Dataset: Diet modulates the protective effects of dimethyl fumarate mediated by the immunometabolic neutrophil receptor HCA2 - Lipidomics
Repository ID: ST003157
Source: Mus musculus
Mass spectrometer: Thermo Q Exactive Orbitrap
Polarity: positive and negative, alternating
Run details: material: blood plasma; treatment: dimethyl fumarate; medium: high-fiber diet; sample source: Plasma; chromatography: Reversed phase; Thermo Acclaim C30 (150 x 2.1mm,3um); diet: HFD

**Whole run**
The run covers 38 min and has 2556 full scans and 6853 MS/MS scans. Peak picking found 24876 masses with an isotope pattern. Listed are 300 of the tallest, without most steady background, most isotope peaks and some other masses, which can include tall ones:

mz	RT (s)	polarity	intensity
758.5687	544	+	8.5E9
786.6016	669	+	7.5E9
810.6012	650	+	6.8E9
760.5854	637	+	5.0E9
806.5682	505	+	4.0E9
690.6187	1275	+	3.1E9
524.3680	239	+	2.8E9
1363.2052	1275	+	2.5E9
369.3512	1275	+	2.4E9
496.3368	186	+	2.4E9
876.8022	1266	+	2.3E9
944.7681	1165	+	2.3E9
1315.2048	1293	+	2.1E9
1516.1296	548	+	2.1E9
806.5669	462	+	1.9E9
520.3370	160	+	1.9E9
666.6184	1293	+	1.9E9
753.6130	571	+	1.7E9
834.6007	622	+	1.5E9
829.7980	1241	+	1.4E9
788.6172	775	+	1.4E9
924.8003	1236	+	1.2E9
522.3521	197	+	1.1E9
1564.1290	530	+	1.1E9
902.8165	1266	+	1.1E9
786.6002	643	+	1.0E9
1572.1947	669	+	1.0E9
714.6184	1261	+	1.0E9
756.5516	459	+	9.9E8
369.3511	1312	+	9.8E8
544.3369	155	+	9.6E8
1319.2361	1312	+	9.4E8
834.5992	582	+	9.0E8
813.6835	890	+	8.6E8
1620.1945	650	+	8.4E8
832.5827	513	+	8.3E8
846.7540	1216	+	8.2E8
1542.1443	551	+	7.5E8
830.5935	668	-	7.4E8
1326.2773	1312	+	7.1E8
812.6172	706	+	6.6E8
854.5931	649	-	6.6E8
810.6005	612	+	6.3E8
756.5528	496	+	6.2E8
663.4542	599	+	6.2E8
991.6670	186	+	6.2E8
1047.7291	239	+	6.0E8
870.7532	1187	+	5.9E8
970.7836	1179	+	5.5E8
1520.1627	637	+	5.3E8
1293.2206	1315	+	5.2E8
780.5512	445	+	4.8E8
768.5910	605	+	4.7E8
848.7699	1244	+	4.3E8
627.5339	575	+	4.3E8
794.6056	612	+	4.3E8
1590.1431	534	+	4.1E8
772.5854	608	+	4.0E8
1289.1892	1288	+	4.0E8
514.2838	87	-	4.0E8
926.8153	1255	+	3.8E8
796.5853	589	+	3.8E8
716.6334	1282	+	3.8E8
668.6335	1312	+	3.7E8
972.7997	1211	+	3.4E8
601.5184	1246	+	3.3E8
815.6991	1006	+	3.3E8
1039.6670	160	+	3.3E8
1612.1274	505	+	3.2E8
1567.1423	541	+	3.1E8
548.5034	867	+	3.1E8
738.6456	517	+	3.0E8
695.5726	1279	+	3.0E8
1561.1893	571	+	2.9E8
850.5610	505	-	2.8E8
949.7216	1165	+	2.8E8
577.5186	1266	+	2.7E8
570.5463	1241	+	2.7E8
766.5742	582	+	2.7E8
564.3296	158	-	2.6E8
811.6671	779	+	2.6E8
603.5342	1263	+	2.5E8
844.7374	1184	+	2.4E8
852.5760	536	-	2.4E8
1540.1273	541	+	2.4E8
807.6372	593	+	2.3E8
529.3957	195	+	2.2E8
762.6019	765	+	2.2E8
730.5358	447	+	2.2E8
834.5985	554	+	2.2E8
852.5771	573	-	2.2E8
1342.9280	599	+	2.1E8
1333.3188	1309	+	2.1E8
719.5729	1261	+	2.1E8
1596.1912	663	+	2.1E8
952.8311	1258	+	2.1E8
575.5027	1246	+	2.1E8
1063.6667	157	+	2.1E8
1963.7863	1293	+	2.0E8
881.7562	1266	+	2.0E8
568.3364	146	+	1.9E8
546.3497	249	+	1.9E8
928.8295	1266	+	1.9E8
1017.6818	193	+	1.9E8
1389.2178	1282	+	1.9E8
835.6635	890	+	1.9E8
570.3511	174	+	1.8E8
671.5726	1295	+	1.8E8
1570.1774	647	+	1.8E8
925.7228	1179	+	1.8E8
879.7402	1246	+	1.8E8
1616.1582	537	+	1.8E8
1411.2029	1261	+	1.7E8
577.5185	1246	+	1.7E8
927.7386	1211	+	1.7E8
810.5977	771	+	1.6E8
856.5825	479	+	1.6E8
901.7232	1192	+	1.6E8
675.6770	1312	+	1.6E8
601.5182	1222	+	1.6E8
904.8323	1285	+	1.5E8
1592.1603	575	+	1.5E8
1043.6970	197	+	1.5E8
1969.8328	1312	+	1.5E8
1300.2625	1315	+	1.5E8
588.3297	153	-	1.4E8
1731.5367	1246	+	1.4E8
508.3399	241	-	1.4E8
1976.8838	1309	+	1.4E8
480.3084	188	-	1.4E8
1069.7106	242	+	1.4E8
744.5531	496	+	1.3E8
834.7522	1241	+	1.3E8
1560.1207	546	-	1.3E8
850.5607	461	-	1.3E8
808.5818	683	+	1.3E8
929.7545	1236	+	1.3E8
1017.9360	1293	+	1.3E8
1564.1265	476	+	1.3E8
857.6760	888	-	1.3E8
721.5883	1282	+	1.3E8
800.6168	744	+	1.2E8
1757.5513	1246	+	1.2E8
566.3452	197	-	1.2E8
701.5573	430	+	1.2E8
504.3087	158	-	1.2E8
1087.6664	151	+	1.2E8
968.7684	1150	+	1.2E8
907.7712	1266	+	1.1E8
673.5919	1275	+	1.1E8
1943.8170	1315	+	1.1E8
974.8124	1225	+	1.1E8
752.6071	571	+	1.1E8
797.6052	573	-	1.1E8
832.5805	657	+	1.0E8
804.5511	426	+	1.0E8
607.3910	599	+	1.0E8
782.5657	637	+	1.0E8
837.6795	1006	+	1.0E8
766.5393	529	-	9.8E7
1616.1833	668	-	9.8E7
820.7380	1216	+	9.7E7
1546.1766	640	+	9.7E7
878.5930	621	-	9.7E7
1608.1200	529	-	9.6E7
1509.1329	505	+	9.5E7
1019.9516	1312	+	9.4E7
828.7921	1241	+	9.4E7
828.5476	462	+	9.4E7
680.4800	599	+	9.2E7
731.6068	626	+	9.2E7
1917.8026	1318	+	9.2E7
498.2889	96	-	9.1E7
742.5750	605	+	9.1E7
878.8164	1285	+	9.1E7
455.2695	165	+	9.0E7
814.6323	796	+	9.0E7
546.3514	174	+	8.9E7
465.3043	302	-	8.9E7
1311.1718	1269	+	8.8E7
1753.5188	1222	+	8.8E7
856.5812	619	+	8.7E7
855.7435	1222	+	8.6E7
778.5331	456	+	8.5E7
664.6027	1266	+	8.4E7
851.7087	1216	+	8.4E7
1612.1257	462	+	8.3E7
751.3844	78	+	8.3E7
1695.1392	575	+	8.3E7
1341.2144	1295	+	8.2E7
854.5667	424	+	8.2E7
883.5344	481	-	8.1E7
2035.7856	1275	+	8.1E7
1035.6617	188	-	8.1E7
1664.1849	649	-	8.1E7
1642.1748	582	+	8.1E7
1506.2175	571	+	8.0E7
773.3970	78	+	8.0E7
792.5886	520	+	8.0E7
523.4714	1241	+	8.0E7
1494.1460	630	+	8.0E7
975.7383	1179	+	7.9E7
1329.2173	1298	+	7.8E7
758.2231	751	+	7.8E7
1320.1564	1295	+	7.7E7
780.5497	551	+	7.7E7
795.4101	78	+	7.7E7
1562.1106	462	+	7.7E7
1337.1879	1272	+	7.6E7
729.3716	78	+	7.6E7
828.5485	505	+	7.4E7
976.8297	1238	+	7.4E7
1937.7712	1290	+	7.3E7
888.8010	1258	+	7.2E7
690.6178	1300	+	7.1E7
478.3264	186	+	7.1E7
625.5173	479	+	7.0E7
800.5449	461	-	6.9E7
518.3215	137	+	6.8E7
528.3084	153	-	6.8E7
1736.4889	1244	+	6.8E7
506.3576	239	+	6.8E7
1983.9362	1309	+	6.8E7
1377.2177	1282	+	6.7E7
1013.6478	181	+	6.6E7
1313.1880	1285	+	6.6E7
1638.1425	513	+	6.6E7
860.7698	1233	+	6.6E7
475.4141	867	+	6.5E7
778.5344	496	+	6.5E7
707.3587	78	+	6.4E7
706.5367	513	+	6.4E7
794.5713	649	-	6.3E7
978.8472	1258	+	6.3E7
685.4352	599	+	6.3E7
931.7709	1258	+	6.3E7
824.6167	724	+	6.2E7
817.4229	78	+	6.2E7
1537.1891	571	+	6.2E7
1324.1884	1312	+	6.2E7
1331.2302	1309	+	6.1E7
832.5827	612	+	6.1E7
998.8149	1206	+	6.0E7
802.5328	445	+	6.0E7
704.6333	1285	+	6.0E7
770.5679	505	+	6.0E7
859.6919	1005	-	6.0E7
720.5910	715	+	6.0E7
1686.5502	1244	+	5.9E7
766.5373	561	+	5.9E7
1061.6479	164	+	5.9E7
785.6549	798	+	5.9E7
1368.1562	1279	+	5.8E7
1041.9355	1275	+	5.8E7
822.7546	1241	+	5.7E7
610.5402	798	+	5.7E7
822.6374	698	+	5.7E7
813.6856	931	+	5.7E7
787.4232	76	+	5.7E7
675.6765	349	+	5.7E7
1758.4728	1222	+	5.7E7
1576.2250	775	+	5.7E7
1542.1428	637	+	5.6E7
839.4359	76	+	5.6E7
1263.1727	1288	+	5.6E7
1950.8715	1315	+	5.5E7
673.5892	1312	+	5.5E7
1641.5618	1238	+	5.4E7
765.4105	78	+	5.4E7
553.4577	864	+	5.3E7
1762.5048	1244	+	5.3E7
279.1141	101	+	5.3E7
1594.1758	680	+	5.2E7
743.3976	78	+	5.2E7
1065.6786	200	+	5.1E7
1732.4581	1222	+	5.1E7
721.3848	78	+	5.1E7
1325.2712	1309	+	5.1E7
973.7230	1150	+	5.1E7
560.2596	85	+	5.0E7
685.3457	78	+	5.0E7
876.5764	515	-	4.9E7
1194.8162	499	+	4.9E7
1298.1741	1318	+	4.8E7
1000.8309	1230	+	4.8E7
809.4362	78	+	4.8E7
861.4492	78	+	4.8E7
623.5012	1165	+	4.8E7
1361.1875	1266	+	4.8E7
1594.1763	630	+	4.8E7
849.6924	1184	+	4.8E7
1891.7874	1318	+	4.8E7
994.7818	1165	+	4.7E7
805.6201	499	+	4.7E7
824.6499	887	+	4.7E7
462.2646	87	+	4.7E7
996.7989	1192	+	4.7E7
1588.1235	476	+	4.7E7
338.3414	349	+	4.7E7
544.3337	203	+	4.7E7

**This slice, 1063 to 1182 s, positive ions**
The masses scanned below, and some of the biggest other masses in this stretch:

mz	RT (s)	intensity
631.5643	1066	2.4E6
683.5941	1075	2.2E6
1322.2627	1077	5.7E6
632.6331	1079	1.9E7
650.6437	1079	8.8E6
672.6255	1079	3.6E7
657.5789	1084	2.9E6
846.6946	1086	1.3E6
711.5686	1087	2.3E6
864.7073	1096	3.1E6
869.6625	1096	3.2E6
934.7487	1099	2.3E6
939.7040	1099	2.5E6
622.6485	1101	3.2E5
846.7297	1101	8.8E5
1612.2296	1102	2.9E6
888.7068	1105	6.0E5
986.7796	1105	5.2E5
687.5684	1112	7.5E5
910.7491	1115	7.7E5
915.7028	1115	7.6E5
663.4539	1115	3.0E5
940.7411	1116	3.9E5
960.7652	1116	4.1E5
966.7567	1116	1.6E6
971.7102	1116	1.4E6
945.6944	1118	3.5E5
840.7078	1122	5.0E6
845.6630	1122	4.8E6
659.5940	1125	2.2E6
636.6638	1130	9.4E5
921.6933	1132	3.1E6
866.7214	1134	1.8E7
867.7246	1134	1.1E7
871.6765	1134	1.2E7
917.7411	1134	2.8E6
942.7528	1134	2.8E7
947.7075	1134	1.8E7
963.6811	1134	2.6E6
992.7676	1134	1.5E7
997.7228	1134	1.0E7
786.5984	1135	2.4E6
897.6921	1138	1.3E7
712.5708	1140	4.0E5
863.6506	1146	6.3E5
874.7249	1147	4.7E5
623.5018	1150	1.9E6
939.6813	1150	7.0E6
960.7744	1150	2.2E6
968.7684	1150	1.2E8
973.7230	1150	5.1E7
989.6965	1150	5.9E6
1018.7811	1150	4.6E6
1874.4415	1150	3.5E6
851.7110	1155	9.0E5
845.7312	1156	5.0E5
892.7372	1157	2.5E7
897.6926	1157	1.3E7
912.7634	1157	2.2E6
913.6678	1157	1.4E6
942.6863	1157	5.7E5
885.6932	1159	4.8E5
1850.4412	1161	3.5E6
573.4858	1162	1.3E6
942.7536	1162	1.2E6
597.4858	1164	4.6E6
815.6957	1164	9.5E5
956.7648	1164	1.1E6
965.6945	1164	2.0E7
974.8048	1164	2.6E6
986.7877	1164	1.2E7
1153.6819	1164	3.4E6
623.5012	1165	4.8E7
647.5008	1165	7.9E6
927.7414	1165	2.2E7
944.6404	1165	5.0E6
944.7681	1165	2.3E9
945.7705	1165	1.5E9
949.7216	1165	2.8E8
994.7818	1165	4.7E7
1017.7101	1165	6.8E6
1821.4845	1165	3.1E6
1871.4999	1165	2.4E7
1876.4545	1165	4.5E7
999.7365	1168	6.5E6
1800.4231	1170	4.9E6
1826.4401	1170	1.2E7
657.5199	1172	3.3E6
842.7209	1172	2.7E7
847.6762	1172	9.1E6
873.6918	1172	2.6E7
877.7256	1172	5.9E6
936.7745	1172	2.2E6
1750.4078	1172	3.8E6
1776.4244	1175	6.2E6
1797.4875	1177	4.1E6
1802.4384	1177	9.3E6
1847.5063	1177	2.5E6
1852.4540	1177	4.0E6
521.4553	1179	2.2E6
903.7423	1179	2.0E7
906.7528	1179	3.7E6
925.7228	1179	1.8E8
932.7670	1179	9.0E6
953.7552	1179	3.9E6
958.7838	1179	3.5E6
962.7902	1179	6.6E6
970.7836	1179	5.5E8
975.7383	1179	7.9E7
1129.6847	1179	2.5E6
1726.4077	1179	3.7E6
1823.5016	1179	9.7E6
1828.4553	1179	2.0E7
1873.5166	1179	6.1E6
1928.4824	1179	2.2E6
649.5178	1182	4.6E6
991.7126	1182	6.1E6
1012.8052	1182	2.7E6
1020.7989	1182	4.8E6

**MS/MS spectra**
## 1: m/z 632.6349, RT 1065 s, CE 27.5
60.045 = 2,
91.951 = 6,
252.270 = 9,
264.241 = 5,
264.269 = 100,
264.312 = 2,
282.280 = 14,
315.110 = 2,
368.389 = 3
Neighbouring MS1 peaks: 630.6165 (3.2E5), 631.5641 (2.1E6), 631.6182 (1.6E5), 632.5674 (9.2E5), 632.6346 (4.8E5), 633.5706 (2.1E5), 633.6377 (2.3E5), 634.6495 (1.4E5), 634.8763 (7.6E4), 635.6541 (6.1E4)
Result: C42H82NO2+; most likely C42H83NO3 as [M+H-H2O]+. No structure assigned. Likely class: Sphingolipids.
Peaks: 282.280: C18H36NO+; 264.269: C18H34N+; 252.270: C17H34N+

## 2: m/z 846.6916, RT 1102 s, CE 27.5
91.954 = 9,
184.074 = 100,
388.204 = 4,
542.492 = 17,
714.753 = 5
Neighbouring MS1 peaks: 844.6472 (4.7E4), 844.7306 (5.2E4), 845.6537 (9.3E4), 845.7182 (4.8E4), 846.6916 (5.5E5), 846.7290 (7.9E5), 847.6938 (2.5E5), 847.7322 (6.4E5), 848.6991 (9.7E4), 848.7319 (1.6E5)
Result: C48H97NO8P+; most likely C48H96NO8P as [M+H]+. No structure assigned. Likely class: Glycerophospholipids. The spectrum may be mixed.
Peaks: 184.074: C5H15NO4P+

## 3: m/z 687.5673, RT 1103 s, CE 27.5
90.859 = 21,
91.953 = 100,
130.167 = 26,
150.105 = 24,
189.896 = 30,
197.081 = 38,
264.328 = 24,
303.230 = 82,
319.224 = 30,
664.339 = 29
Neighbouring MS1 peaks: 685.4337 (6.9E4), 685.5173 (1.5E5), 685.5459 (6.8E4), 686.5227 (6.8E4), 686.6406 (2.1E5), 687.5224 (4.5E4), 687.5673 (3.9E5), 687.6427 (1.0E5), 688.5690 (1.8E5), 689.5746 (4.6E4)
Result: Ion formula probably C45H76NaO3+. A better scan would help confirm this. Much of the strong signal is not assigned to this ion.

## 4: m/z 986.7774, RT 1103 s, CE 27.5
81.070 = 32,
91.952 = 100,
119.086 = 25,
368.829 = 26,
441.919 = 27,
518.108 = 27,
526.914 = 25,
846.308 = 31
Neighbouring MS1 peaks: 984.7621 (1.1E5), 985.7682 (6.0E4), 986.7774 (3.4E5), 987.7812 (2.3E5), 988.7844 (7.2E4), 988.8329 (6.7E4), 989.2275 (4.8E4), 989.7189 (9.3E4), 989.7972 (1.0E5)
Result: Small ions: 119.086 C9H11+, 81.070 C6H9+. Formula: undetermined. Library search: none.

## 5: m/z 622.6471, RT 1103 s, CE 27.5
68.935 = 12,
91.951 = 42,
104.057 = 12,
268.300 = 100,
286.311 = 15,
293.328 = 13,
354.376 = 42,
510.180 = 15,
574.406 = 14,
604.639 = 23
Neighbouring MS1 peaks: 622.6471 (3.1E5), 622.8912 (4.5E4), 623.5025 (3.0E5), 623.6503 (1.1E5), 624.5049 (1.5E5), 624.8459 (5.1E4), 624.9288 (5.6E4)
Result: C41H84NO2+; most likely C41H83NO2 as [M+H]+. No structure assigned.
Chance of each structure for C41H83NO2 [M+H]+: CCCCCCCCCCCCCCCCCCCCCCC(=O)NC(C)C(O)CCCCCCCCCCCCCCC (in silico): 0.14; not listed: 0.86
Peaks: 604.639: C41H82NO+ loss of H2O; 354.376: C23H48NO+; 286.311: C18H40NO+; 268.300: C18H38N+

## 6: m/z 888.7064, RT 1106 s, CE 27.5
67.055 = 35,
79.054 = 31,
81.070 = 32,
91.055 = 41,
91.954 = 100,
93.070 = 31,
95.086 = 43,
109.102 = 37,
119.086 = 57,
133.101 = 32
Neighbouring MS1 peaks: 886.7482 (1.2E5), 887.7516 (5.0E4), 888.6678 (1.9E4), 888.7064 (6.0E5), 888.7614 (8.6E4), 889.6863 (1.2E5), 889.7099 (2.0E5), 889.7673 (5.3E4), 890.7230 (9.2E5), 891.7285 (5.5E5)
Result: Ion formula probably C57H94NO6+.
Peaks: 133.101: C10H13+; 119.086: C9H11+; 109.102: C8H13+; 95.086: C7H11+; 93.070: C7H9+; 91.055: C7H7+; 81.070: C6H9+; 79.054: C6H7+; 67.055: C5H7+

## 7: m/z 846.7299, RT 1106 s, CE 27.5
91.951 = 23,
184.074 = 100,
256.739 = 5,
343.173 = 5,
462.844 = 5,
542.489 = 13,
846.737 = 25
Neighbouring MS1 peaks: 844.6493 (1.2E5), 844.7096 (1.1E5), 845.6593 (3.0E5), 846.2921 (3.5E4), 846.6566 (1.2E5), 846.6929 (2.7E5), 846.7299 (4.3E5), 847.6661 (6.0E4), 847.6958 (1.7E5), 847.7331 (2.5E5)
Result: ether phosphatidylcholine; PC O-41:0; C49H100NO7P; [M+H]+.
Peaks: 846.737: C49H101NO7P+ (precursor); 184.074: C5H15NO4P+

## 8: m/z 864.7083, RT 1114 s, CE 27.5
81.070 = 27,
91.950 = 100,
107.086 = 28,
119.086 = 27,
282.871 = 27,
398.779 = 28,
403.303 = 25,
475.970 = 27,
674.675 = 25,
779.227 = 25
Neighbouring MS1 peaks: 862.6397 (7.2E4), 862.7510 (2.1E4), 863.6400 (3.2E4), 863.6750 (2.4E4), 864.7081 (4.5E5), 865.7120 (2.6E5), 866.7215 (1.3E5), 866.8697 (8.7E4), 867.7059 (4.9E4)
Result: Ion formula probably C55H94NO6+. Much of the strong signal is not assigned to this ion.

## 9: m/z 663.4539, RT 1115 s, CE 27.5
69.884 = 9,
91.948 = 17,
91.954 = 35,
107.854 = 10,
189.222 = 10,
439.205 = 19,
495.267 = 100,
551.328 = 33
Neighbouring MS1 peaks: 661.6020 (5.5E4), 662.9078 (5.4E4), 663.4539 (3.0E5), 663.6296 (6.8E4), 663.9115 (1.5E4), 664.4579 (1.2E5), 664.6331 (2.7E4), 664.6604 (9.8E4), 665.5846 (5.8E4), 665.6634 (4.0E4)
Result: [M+H]+ of C42H63O4P; best candidate, uncertain: Tris(2,4-di-tert-butylphenyl)phosphate, CC(C)(C)c1ccc(OP(=O)(Oc2ccc(C(C)(C)C)cc2C(C)(C)C)Oc2ccc(C(C)(C)C)cc2C(C)(C)C)c(C(C)(C)C)c1.
Chance of each structure for C42H63O4P [M+H]+: Tris(2,4-di-tert-butylphenyl)phosphate, CC(C)(C)c1ccc(OP(=O)(Oc2ccc(C(C)(C)C)cc2C(C)(C)C)Oc2ccc(C(C)(C)C)cc2C(C)(C)C)c(C(C)(C)C)c1: 0.67; tris(3,5-ditert-butylphenyl) phosphate, CC(C)(C)c1cc(OP(=O)(Oc2cc(C(C)(C)C)cc(C(C)(C)C)c2)Oc2cc(C(C)(C)C)cc(C(C)(C)C)c2)cc(C(C)(C)C)c1: 0.07; not listed: 0.26
Peaks: 551.328: C34H48O4P+ loss of C8H16; 495.267: C30H40O4P+ loss of C12H24; 439.205: C26H32O4P+

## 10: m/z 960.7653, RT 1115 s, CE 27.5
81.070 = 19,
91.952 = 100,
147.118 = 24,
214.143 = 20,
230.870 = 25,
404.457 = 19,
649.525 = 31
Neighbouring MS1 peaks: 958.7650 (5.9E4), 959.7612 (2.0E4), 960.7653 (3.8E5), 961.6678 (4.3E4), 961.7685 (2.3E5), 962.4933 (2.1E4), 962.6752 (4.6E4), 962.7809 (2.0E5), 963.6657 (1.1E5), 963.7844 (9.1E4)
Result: Ion formula probably C59H103NNaO7+. This ion alone may not settle the call. Much of the strong signal is not assigned to this ion.

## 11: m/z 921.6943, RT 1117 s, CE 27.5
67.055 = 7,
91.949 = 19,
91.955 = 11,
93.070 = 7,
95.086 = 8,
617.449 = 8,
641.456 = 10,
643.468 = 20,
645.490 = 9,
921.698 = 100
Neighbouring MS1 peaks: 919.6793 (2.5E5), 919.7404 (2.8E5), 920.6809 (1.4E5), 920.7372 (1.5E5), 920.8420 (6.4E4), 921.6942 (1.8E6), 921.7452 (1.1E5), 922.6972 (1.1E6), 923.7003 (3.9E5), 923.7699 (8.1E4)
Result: Ion formula probably C59H94NaO6+.
Peaks: 921.698: C59H94NaO6+ (precursor); 643.468: C41H64NaO4+; 95.086: C7H11+; 93.070: C7H9+; 67.055: C5H7+

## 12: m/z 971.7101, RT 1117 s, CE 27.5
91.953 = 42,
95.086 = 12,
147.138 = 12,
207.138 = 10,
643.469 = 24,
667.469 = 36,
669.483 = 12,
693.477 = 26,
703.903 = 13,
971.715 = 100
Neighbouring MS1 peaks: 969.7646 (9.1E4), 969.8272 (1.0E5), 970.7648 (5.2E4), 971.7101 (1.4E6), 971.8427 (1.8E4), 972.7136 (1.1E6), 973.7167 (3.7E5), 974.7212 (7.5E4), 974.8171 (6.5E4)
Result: Composition C63H96NaO6+; not identified further. Likely class: Glycerolipids. A better scan would help confirm this.
Peaks: 971.715: C63H96NaO6+ (precursor); 669.483: C43H66NaO4+; 643.469: C41H64NaO4+; 207.138: C13H19O2+; 147.138: C8H19O2+; 95.086: C7H11+

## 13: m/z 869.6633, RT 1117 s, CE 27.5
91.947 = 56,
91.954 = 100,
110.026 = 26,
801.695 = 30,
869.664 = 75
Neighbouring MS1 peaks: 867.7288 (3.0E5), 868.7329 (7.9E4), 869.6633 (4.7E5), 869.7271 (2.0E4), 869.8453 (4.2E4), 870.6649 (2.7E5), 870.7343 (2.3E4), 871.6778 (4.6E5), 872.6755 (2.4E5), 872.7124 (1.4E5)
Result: Ion formula probably C55H90NaO6+. This ion alone may not settle the call. Much of the strong signal is not assigned to this ion.

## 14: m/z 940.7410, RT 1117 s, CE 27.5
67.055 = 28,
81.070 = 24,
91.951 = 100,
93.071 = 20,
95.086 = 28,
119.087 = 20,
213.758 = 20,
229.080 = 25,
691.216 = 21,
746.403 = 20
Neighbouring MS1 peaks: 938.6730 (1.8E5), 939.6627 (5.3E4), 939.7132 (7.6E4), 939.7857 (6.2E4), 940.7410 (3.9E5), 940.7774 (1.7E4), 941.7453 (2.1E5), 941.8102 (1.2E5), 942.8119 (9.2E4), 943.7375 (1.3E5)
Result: Ion formula probably C61H98NO6+. Much of the strong signal is not assigned to this ion.

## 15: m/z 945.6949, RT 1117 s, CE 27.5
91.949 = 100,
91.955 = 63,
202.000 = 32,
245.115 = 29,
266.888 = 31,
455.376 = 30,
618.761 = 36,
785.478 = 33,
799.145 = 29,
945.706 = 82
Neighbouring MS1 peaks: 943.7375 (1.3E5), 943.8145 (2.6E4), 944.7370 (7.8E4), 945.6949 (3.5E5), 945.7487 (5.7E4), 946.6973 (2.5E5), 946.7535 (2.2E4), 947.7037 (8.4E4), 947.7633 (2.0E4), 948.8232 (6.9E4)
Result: Composition C61H94NaO6+; not identified further. This ion alone may not settle the call. Much of the strong signal is not assigned to this ion.

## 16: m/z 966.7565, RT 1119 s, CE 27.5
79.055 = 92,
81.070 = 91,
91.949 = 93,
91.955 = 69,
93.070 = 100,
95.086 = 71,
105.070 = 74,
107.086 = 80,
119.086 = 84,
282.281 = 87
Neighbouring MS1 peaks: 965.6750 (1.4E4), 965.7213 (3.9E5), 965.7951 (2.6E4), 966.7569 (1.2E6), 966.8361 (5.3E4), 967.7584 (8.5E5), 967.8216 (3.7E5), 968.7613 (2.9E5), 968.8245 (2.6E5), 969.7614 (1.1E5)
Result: Composition C63H100NO6+; not identified further. Likely class: Glycerolipids. A better scan would help confirm this.
Peaks: 282.281: C18H36NO+; 119.086: C9H11+; 107.086: C8H11+; 105.070: C8H9+; 95.086: C7H11+; 93.070: C7H9+; 81.070: C6H9+; 79.055: C6H7+

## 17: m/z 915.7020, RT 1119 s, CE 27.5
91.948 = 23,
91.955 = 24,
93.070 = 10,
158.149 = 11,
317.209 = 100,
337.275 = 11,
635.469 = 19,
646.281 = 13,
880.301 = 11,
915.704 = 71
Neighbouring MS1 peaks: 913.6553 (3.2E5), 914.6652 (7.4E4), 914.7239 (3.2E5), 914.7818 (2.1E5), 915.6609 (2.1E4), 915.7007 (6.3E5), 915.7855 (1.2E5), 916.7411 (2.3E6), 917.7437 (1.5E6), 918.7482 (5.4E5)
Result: Small ions: 93.070 C7H9+. Formula: undetermined. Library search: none.

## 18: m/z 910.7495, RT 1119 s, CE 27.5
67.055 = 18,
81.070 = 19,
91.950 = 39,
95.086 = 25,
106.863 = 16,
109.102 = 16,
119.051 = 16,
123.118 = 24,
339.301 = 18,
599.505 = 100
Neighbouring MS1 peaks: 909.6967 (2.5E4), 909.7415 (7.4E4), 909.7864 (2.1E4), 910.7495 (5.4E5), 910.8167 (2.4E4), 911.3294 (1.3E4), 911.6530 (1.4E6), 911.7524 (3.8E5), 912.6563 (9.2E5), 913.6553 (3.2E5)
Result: Composition C55H101NNaO7+; not identified further. This ion alone may not settle the call.
Peaks: 123.118: C9H15+; 119.051: C8H7O+; 109.102: C8H13+; 95.086: C7H11+; 81.070: C6H9+; 67.055: C5H7+

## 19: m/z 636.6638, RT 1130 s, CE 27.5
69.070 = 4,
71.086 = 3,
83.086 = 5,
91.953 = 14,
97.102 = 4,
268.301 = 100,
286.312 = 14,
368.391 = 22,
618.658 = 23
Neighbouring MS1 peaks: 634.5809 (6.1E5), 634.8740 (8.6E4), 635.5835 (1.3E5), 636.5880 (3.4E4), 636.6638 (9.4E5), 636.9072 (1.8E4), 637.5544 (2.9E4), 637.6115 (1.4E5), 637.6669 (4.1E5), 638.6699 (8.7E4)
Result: Composition C42H86NO2+; not identified further.
Peaks: 618.658: C42H84NO+ loss of H2O; 368.391: C24H50NO+; 286.312: C18H40NO+; 268.301: C18H38N+; 83.086: C6H11+

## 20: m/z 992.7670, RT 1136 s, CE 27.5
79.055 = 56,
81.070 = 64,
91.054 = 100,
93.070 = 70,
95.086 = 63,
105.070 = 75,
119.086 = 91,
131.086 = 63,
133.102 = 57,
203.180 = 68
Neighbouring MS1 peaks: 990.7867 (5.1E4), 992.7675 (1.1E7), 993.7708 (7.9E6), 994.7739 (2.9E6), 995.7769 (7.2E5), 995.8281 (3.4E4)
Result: triacylglycerol; TG 62:14; C65H98O6; [M+NH4]+.
Peaks: 203.180: C15H23+; 133.102: C10H13+; 131.086: C10H11+; 119.086: C9H11+; 105.070: C8H9+; 95.086: C7H11+; 93.070: C7H9+; 91.054: C7H7+; 81.070: C6H9+; 79.055: C6H7+

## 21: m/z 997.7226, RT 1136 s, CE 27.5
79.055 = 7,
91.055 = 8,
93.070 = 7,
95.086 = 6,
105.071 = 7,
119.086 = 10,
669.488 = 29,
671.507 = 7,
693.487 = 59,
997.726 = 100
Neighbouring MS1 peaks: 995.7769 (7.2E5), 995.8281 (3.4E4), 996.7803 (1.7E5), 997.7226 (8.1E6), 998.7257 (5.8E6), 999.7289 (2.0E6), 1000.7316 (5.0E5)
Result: Elutes with scan 20, and the two masses fit one molecule, C65H98O6, as [M+NH4]+ there and [M+Na]+ here. So this ion is probably C65H98NaO6+.
Peaks: 997.726: C65H98NaO6+ (precursor); 119.086: C9H11+; 105.071: C8H9+; 95.086: C7H11+; 93.070: C7H9+; 91.055: C7H7+; 79.055: C6H7+

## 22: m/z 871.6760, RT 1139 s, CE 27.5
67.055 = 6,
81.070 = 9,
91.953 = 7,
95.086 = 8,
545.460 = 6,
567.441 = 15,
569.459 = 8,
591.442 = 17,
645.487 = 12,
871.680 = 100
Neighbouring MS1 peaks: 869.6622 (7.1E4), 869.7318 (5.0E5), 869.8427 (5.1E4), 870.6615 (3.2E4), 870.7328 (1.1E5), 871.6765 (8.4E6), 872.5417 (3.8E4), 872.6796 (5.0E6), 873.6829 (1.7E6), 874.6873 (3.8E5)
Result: Ion formula probably C55H92NaO6+.
Peaks: 871.680: C55H92NaO6+ (precursor); 545.460: C35H61O4+; 95.086: C7H11+; 81.070: C6H9+; 67.055: C5H7+

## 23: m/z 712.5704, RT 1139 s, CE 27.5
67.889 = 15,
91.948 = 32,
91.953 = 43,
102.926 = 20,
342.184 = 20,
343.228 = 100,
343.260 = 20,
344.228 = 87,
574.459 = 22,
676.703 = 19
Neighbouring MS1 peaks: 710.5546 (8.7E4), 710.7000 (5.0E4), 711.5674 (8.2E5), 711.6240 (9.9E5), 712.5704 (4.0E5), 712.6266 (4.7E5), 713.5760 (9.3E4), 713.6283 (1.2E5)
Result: Ion formula probably C47H76NaO3+. The selected precursor is its M+1 isotope peak. The spectrum may be mixed.

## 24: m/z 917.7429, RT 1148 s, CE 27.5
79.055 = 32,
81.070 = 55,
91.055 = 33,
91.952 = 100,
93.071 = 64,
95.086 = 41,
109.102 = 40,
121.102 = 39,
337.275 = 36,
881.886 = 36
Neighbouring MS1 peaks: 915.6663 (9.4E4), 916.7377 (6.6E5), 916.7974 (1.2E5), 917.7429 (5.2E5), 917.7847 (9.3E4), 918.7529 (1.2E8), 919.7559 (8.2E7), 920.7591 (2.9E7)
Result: Composition C59H98NO6+; not identified further. The selected precursor is its M+1 isotope peak.

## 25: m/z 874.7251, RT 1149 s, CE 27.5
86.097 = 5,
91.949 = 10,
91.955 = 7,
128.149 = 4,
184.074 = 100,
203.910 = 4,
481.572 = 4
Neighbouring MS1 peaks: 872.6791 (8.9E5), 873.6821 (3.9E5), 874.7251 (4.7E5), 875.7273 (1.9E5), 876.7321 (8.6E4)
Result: PC 42:0, C50H100NO8P, [M+H]+; phosphatidylcholine by its class-specific fragments.
Peaks: 184.074: C5H15NO4P+; 86.097: C5H12N+

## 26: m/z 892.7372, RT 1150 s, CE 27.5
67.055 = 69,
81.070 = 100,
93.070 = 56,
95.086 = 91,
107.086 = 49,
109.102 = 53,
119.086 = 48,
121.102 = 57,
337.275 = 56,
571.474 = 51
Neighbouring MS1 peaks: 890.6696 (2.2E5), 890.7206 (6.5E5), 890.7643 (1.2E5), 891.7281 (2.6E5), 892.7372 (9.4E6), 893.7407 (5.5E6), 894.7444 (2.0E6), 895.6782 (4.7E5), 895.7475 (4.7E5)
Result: Lipid: TG 54:8 (C57H94O6, [M+NH4]+). Only the total of carbons and double bonds is known.
Peaks: 571.474: C37H63O4+; 337.275: C21H37O3+; 121.102: C9H13+; 119.086: C9H11+; 109.102: C8H13+; 107.086: C8H11+; 95.086: C7H11+; 93.070: C7H9+; 81.070: C6H9+; 67.055: C5H7+

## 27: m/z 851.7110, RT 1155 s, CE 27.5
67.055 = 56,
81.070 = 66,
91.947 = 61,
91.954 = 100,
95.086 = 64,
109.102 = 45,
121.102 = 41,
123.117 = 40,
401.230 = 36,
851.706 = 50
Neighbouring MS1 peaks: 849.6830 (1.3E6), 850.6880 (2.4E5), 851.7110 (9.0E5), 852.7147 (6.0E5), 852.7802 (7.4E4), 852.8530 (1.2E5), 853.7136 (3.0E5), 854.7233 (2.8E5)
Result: Composition C53H96NaO6+; not identified further. Likely class: Glycerolipids. A better scan would help confirm this.
Peaks: 851.706: C53H96NaO6+ (precursor); 123.117: C9H15+; 121.102: C9H13+; 109.102: C8H13+; 95.086: C7H11+; 81.070: C6H9+; 67.055: C5H7+

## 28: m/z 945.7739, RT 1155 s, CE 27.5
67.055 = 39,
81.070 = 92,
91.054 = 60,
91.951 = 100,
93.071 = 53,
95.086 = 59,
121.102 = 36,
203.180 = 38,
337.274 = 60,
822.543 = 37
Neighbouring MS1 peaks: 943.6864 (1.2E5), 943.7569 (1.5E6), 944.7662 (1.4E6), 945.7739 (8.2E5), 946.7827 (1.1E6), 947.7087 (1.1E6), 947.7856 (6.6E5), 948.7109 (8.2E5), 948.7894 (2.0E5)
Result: Ion formula probably C61H102NO6+. Likely class: Glycerolipids. The selected precursor is its M+1 isotope peak.

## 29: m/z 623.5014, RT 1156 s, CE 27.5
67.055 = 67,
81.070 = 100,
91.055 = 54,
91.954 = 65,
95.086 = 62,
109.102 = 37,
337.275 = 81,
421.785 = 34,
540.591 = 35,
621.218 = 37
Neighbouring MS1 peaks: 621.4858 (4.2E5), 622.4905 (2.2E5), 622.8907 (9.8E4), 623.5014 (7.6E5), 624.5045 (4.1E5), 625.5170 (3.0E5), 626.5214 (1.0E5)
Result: Ion formula probably C41H67O4+.
Peaks: 337.275: C21H37O3+; 109.102: C8H13+; 95.086: C7H11+; 91.055: C7H7+; 81.070: C6H9+; 67.055: C5H7+

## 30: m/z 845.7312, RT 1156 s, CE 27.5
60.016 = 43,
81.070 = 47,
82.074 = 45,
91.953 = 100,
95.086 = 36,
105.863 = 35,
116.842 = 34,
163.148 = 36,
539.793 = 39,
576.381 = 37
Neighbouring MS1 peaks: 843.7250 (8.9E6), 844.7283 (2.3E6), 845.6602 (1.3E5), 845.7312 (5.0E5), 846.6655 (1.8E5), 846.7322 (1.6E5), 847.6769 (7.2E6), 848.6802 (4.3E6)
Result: Ion formula probably C52H97N2O6+. This ion alone may not settle the call. Much of the strong signal is not assigned to this ion.

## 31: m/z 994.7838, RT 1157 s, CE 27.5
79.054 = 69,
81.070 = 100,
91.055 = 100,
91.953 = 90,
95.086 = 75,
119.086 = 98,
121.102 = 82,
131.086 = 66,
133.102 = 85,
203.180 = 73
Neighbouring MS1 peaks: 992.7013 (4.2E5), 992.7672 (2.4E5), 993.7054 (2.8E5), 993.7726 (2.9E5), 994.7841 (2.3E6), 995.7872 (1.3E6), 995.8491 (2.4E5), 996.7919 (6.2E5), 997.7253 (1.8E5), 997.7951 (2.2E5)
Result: Ion formula probably C65H104NO6+.
Peaks: 203.180: C15H23+; 133.102: C10H13+; 131.086: C10H11+; 121.102: C9H13+; 119.086: C9H11+; 95.086: C7H11+; 91.055: C7H7+; 81.070: C6H9+; 79.054: C6H7+

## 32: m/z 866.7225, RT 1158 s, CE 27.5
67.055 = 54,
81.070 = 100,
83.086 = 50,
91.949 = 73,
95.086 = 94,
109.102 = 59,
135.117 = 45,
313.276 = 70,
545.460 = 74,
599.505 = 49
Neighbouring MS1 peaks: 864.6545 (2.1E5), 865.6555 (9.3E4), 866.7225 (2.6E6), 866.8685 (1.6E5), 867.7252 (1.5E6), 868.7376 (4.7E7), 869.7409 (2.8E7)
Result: Ion formula probably C55H96NO6+.
Peaks: 599.505: C39H67O4+; 545.460: C35H61O4+; 313.276: C19H37O3+; 135.117: C10H15+; 109.102: C8H13+; 95.086: C7H11+; 83.086: C6H11+; 81.070: C6H9+; 67.055: C5H7+

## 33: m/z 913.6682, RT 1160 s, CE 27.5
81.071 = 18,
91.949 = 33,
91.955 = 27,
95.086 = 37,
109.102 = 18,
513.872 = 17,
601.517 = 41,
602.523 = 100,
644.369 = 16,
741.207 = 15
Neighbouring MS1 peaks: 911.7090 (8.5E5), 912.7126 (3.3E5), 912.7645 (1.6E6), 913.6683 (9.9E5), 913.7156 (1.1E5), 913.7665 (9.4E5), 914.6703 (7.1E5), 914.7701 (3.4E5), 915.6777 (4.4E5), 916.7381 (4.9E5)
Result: Comes out with scan 26, and the two masses fit one molecule, C57H94O6, as [M+NH4]+ there and [M+K]+ here. So this ion is probably C57H94KO6+.
Peaks: 109.102: C8H13+; 95.086: C7H11+; 81.071: C6H9+

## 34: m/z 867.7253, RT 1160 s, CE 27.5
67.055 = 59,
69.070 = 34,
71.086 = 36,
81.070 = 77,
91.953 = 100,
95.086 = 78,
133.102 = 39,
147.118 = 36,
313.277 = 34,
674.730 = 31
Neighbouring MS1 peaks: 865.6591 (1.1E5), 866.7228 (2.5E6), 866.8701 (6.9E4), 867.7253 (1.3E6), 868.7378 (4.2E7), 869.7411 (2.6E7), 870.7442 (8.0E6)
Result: Ion formula probably C55H96NO6+. Likely class: Glycerolipids. The selected precursor is its M+1 isotope peak.

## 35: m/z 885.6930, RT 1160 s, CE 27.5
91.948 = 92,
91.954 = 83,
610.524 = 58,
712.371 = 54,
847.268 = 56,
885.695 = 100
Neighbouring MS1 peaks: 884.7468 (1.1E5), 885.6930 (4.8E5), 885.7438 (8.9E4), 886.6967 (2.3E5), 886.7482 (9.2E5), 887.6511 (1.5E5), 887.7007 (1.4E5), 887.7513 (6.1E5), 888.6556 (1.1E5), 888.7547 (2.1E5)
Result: Ion formula probably C56H94NaO6+. This ion alone may not settle the call. Much of the strong signal is not assigned to this ion.

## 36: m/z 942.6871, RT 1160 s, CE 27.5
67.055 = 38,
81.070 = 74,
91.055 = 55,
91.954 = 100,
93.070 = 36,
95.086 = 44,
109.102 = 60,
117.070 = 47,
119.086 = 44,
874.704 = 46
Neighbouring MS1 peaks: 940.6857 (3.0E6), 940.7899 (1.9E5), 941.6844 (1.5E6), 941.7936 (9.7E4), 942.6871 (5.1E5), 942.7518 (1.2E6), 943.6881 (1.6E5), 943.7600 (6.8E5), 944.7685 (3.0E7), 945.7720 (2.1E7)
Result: Small ions: 119.086 C9H11+, 117.070 C9H9+, 109.102 C8H13+, 95.086 C7H11+, 93.070 C7H9+, 91.055 C7H7+, 81.070 C6H9+, 67.055 C5H7+. Possible markers: 91.055 (benzyl or tropylium). Formula: undetermined. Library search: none. The spectrum may be mixed.

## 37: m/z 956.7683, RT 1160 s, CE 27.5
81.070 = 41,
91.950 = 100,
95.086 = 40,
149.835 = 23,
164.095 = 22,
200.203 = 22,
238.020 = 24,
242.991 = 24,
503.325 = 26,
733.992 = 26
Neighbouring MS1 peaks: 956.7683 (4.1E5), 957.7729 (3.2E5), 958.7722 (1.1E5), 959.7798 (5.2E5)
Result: Ion formula probably C62H102NO6+. A better scan would help confirm this. Much of the strong signal is not assigned to this ion.

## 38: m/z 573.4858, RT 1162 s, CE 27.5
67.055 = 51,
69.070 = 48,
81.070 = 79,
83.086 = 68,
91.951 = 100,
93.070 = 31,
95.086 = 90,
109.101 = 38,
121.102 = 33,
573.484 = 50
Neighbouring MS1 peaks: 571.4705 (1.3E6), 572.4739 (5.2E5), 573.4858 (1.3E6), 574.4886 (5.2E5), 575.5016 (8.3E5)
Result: Small ions: 121.102 C9H13+, 109.101 C8H13+, 95.086 C7H11+, 93.070 C7H9+, 83.086 C6H11+, 81.070 C6H9+, 69.070 C5H9+, 67.055 C5H7+. Formula: undetermined. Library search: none.

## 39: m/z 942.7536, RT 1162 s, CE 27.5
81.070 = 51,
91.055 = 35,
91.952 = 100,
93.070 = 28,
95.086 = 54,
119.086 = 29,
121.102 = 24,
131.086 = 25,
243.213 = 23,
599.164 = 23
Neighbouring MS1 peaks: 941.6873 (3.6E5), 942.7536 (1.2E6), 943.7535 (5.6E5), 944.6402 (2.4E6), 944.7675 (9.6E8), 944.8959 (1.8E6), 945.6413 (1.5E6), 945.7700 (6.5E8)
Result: Ion formula probably C61H100NO6+.
Peaks: 243.213: C18H27+; 131.086: C10H11+; 121.102: C9H13+; 119.086: C9H11+; 95.086: C7H11+; 93.070: C7H9+; 91.055: C7H7+; 81.070: C6H9+

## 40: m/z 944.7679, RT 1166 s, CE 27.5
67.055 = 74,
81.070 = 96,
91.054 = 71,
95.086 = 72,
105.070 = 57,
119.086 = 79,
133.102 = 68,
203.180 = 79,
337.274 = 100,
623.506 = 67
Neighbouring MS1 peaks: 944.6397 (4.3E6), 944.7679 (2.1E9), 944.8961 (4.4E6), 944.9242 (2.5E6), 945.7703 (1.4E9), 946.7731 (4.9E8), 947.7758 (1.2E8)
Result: Ion formula probably C61H102NO6+.
Peaks: 623.506: C41H67O4+; 337.274: C21H37O3+; 203.180: C15H23+; 133.102: C10H13+; 119.086: C9H11+; 105.070: C8H9+; 95.086: C7H11+; 91.054: C7H7+; 81.070: C6H9+; 67.055: C5H7+

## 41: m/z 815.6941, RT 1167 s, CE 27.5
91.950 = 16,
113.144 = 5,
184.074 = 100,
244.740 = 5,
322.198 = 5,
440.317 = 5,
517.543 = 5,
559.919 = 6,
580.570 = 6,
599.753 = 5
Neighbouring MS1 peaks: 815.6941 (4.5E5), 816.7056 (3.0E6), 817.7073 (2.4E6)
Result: C47H96N2O6P+; most likely C47H95N2O6P as [M+H]+. No structure assigned.
Peaks: 580.570: C37H74NO3+; 517.543: C35H69N2+; 184.074: C5H15NO4P+

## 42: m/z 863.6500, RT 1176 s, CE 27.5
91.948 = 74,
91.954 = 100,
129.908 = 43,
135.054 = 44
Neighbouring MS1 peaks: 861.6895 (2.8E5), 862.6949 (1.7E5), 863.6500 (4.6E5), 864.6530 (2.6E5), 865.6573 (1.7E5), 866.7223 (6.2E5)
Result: Ion formula probably C53H92KO6+. This ion alone may not settle the call. Much of the strong signal is not assigned to this ion.

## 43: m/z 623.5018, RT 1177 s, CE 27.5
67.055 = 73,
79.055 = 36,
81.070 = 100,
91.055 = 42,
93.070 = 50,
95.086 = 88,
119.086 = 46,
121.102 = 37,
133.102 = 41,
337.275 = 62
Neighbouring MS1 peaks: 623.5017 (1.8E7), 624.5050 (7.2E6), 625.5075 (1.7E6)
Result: Ion formula probably C41H67O4+.
Peaks: 337.275: C21H37O3+; 133.102: C10H13+; 121.102: C9H13+; 119.086: C9H11+; 95.086: C7H11+; 93.070: C7H9+; 91.055: C7H7+; 81.070: C6H9+; 79.055: C6H7+; 67.055: C5H7+

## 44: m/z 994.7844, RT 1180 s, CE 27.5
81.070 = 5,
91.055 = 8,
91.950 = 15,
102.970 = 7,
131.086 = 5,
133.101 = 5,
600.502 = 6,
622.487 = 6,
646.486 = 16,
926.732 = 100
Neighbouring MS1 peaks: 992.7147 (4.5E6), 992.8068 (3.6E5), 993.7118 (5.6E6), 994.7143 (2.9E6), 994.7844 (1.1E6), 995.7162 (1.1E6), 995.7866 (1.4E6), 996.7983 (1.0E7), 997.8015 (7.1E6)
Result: Ion formula probably C65H104NO6+. A better scan would help confirm this. The spectrum may be mixed.
Peaks: 926.732: C60H96NO6+ loss of C5H8; 646.486: C42H64NO4+; 622.487: C40H64NO4+; 600.502: C38H66NO4+; 133.101: C10H13+; 131.086: C10H11+; 91.055: C7H7+; 81.070: C6H9+

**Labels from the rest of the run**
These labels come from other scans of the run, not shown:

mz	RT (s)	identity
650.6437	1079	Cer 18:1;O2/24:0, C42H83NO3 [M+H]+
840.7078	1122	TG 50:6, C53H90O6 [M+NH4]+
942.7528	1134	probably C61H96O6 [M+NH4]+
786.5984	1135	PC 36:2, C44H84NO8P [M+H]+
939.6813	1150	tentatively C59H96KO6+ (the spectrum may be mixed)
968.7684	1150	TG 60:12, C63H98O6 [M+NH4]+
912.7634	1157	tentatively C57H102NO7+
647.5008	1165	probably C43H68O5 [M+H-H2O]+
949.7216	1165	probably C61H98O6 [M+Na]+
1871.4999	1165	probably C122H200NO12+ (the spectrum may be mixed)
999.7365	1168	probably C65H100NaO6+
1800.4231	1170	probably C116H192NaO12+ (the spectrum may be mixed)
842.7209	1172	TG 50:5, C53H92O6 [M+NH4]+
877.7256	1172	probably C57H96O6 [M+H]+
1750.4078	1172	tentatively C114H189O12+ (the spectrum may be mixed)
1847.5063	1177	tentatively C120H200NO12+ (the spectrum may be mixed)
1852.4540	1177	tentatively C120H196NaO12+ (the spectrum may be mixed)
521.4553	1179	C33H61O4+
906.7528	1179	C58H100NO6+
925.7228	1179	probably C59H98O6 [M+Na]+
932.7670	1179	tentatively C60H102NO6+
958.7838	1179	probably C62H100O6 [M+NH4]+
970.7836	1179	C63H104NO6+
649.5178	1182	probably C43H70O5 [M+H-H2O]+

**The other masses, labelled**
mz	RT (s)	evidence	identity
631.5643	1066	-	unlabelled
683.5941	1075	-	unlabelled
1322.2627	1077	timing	probably [2M+Na]+ of the molecule that gives 650.6437 (Cer 18:1;O2/24:0)
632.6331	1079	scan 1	probably C42H83NO3 [M+H-H2O]+
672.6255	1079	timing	probably [M+Na]+ of the molecule that gives 650.6437 (Cer 18:1;O2/24:0)
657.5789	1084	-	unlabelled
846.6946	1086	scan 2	probably C48H96NO8P [M+H]+ (the spectrum may be mixed)
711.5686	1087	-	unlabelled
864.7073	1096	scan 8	tentatively C55H94NO6+ (the spectrum may be mixed)
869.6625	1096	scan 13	tentatively C55H90NaO6+ (the spectrum may be mixed)
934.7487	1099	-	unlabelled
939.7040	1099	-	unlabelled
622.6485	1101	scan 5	probably C41H83NO2 [M+H]+
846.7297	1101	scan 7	PC O-41:0, C49H100NO7P [M+H]+
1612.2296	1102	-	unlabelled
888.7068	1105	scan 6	tentatively C57H94NO6+
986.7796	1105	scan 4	unlabelled
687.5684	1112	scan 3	tentatively C45H76NaO3+ (the spectrum may be mixed)
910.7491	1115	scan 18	probably C55H101NNaO7+
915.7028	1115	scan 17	unlabelled
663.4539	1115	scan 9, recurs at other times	tentatively Tris(2,4-di-tert-butylphenyl)phosphate, C42H63O4P [M+H]+, usually a lab contaminant (perhaps background, or a peak's tail)
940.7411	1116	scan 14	tentatively C61H98NO6+ (the spectrum may be mixed)
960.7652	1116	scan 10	tentatively C59H103NNaO7+ (the spectrum may be mixed)
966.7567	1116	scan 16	probably C63H100NO6+
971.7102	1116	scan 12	probably C63H96NaO6+
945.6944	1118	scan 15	probably C61H94NaO6+ (the spectrum may be mixed)
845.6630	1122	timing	probably [M+Na]+ of the molecule that gives 840.7078 (TG 50:6)
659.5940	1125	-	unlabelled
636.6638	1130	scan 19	C42H86NO2+
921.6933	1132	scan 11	tentatively C59H94NaO6+
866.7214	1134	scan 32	tentatively C55H96NO6+
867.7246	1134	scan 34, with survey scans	probably an isotope peak of 866.7214
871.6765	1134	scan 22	tentatively C55H92NaO6+
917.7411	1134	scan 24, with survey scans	probably an isotope peak of 916.7377
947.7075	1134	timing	probably [M+Na]+ of the molecule that gives 942.7528 (C61H96O6)
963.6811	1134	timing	probably [M+K]+ of the molecule that gives 942.7528 (C61H96O6)
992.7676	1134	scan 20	TG 62:14, C65H98O6 [M+NH4]+
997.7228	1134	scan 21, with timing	probably [M+Na]+ of the molecule that gives 992.7676 (TG 62:14)
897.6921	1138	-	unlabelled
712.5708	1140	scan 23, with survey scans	probably an isotope peak of 711.5676
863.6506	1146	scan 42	tentatively C53H92KO6+ (the spectrum may be mixed)
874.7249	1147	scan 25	PC 42:0, C50H100NO8P [M+H]+
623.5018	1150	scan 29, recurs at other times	tentatively C41H67O4+ (perhaps background, or a peak's tail)
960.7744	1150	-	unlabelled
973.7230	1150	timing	probably [M+Na]+ of the molecule that gives 968.7684 (TG 60:12)
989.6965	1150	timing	probably [M+K]+ of the molecule that gives 968.7684 (TG 60:12)
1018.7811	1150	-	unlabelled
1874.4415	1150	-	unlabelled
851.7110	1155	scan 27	probably C53H96NaO6+
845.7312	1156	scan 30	tentatively C52H97N2O6+ (the spectrum may be mixed)
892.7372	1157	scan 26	TG 54:8, C57H94O6 [M+NH4]+
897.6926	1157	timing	probably [M+Na]+ of the molecule that gives 892.7372 (TG 54:8)
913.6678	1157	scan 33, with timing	probably [M+K]+ of the molecule that gives 892.7372 (TG 54:8)
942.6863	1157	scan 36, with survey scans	probably an isotope peak of 939.6813
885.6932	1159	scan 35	tentatively C56H94NaO6+ (the spectrum may be mixed)
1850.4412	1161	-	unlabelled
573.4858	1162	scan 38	unlabelled
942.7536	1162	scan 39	tentatively C61H100NO6+
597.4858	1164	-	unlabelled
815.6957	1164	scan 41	probably C47H95N2O6P [M+H]+
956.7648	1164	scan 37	tentatively C62H102NO6+ (the spectrum may be mixed)
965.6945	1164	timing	probably [M+K]+ of the molecule that gives 949.7216 (C61H98O6)
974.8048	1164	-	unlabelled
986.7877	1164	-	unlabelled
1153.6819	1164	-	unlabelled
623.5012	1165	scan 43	tentatively C41H67O4+
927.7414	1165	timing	probably [M+H]+ of the molecule that gives 949.7216 (C61H98O6)
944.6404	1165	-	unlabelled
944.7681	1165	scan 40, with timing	probably [M+NH4]+ of the molecule that gives 949.7216 (C61H98O6)
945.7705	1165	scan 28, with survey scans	probably an isotope peak of 944.7681
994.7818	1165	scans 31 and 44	tentatively C65H104NO6+
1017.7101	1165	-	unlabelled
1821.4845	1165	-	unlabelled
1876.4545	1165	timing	probably [2M+Na]+ of the molecule that gives 949.7216 (C61H98O6)
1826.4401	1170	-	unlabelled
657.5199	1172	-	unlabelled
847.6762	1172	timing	probably [M+Na]+ of the molecule that gives 842.7209 (TG 50:5)
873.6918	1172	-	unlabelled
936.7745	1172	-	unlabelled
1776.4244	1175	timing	probably [2M+Na]+ of the molecule that gives 877.7256 (C57H96O6)
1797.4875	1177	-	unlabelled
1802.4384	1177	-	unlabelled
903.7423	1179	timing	probably [M+H]+ of the molecule that gives 925.7228 (C59H98O6)
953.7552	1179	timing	probably [M+H]+ of the molecule that gives 970.7836 (C63H100O6)
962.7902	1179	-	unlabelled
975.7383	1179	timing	probably [M+Na]+ of the molecule that gives 970.7836 (C63H100O6)
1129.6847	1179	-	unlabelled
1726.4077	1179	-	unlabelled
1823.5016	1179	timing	probably [2M+NH4]+ of the molecule that gives 925.7228 (C59H98O6)
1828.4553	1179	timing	probably [2M+Na]+ of the molecule that gives 925.7228 (C59H98O6)
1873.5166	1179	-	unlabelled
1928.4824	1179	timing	probably [2M+Na]+ of the molecule that gives 970.7836 (C63H100O6)
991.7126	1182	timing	probably [M+K]+ of the molecule that gives 970.7836 (C63H100O6)
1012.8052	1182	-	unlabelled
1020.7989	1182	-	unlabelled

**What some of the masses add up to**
- At 1079 s, 3 masses probably come from one molecule, Cer 18:1;O2/24:0 (C42H83NO3): 650.6437 [M+H]+, 672.6255 [M+Na]+ and 1322.2627 [2M+Na]+.
- At 1122 s, 2 masses probably come from one molecule, TG 50:6 (C53H90O6): 840.7078 [M+NH4]+ and 845.6630 [M+Na]+.
- At 1134 s, 2 masses probably come from one molecule, TG 62:14 (C65H98O6): 992.7676 [M+NH4]+ and 997.7228 [M+Na]+.
- At 1134 s, 3 masses probably come from one molecule, C61H96O6: 942.7528 [M+NH4]+, 947.7075 [M+Na]+ and 963.6811 [M+K]+.
- At 1150 s, 3 masses probably come from one molecule, TG 60:12 (C63H98O6): 968.7684 [M+NH4]+, 973.7230 [M+Na]+ and 989.6965 [M+K]+.
- At 1157 s, 3 masses probably come from one molecule, TG 54:8 (C57H94O6): 892.7372 [M+NH4]+, 897.6926 [M+Na]+ and 913.6678 [M+K]+.
- At 1165 s, 5 masses probably come from one molecule, C61H98O6: 949.7216 [M+Na]+, 927.7414 [M+H]+, 944.7681 [M+NH4]+, 965.6945 [M+K]+ and 1876.4545 [2M+Na]+.
- At 1172 s, 2 masses probably come from one molecule, TG 50:5 (C53H92O6): 842.7209 [M+NH4]+ and 847.6762 [M+Na]+.
- At 1172 s, 2 masses probably come from one molecule, C57H96O6: 877.7256 [M+H]+ and 1776.4244 [2M+Na]+.
- At 1179 s, 4 masses probably come from one molecule, C59H98O6: 925.7228 [M+Na]+, 903.7423 [M+H]+, 1828.4553 [2M+Na]+ and 1823.5016 [2M+NH4]+.
- At 1179 s, 5 masses probably come from one molecule, C63H100O6: 970.7836 [M+NH4]+, 953.7552 [M+H]+, 975.7383 [M+Na]+, 991.7126 [M+K]+ and 1928.4824 [2M+Na]+.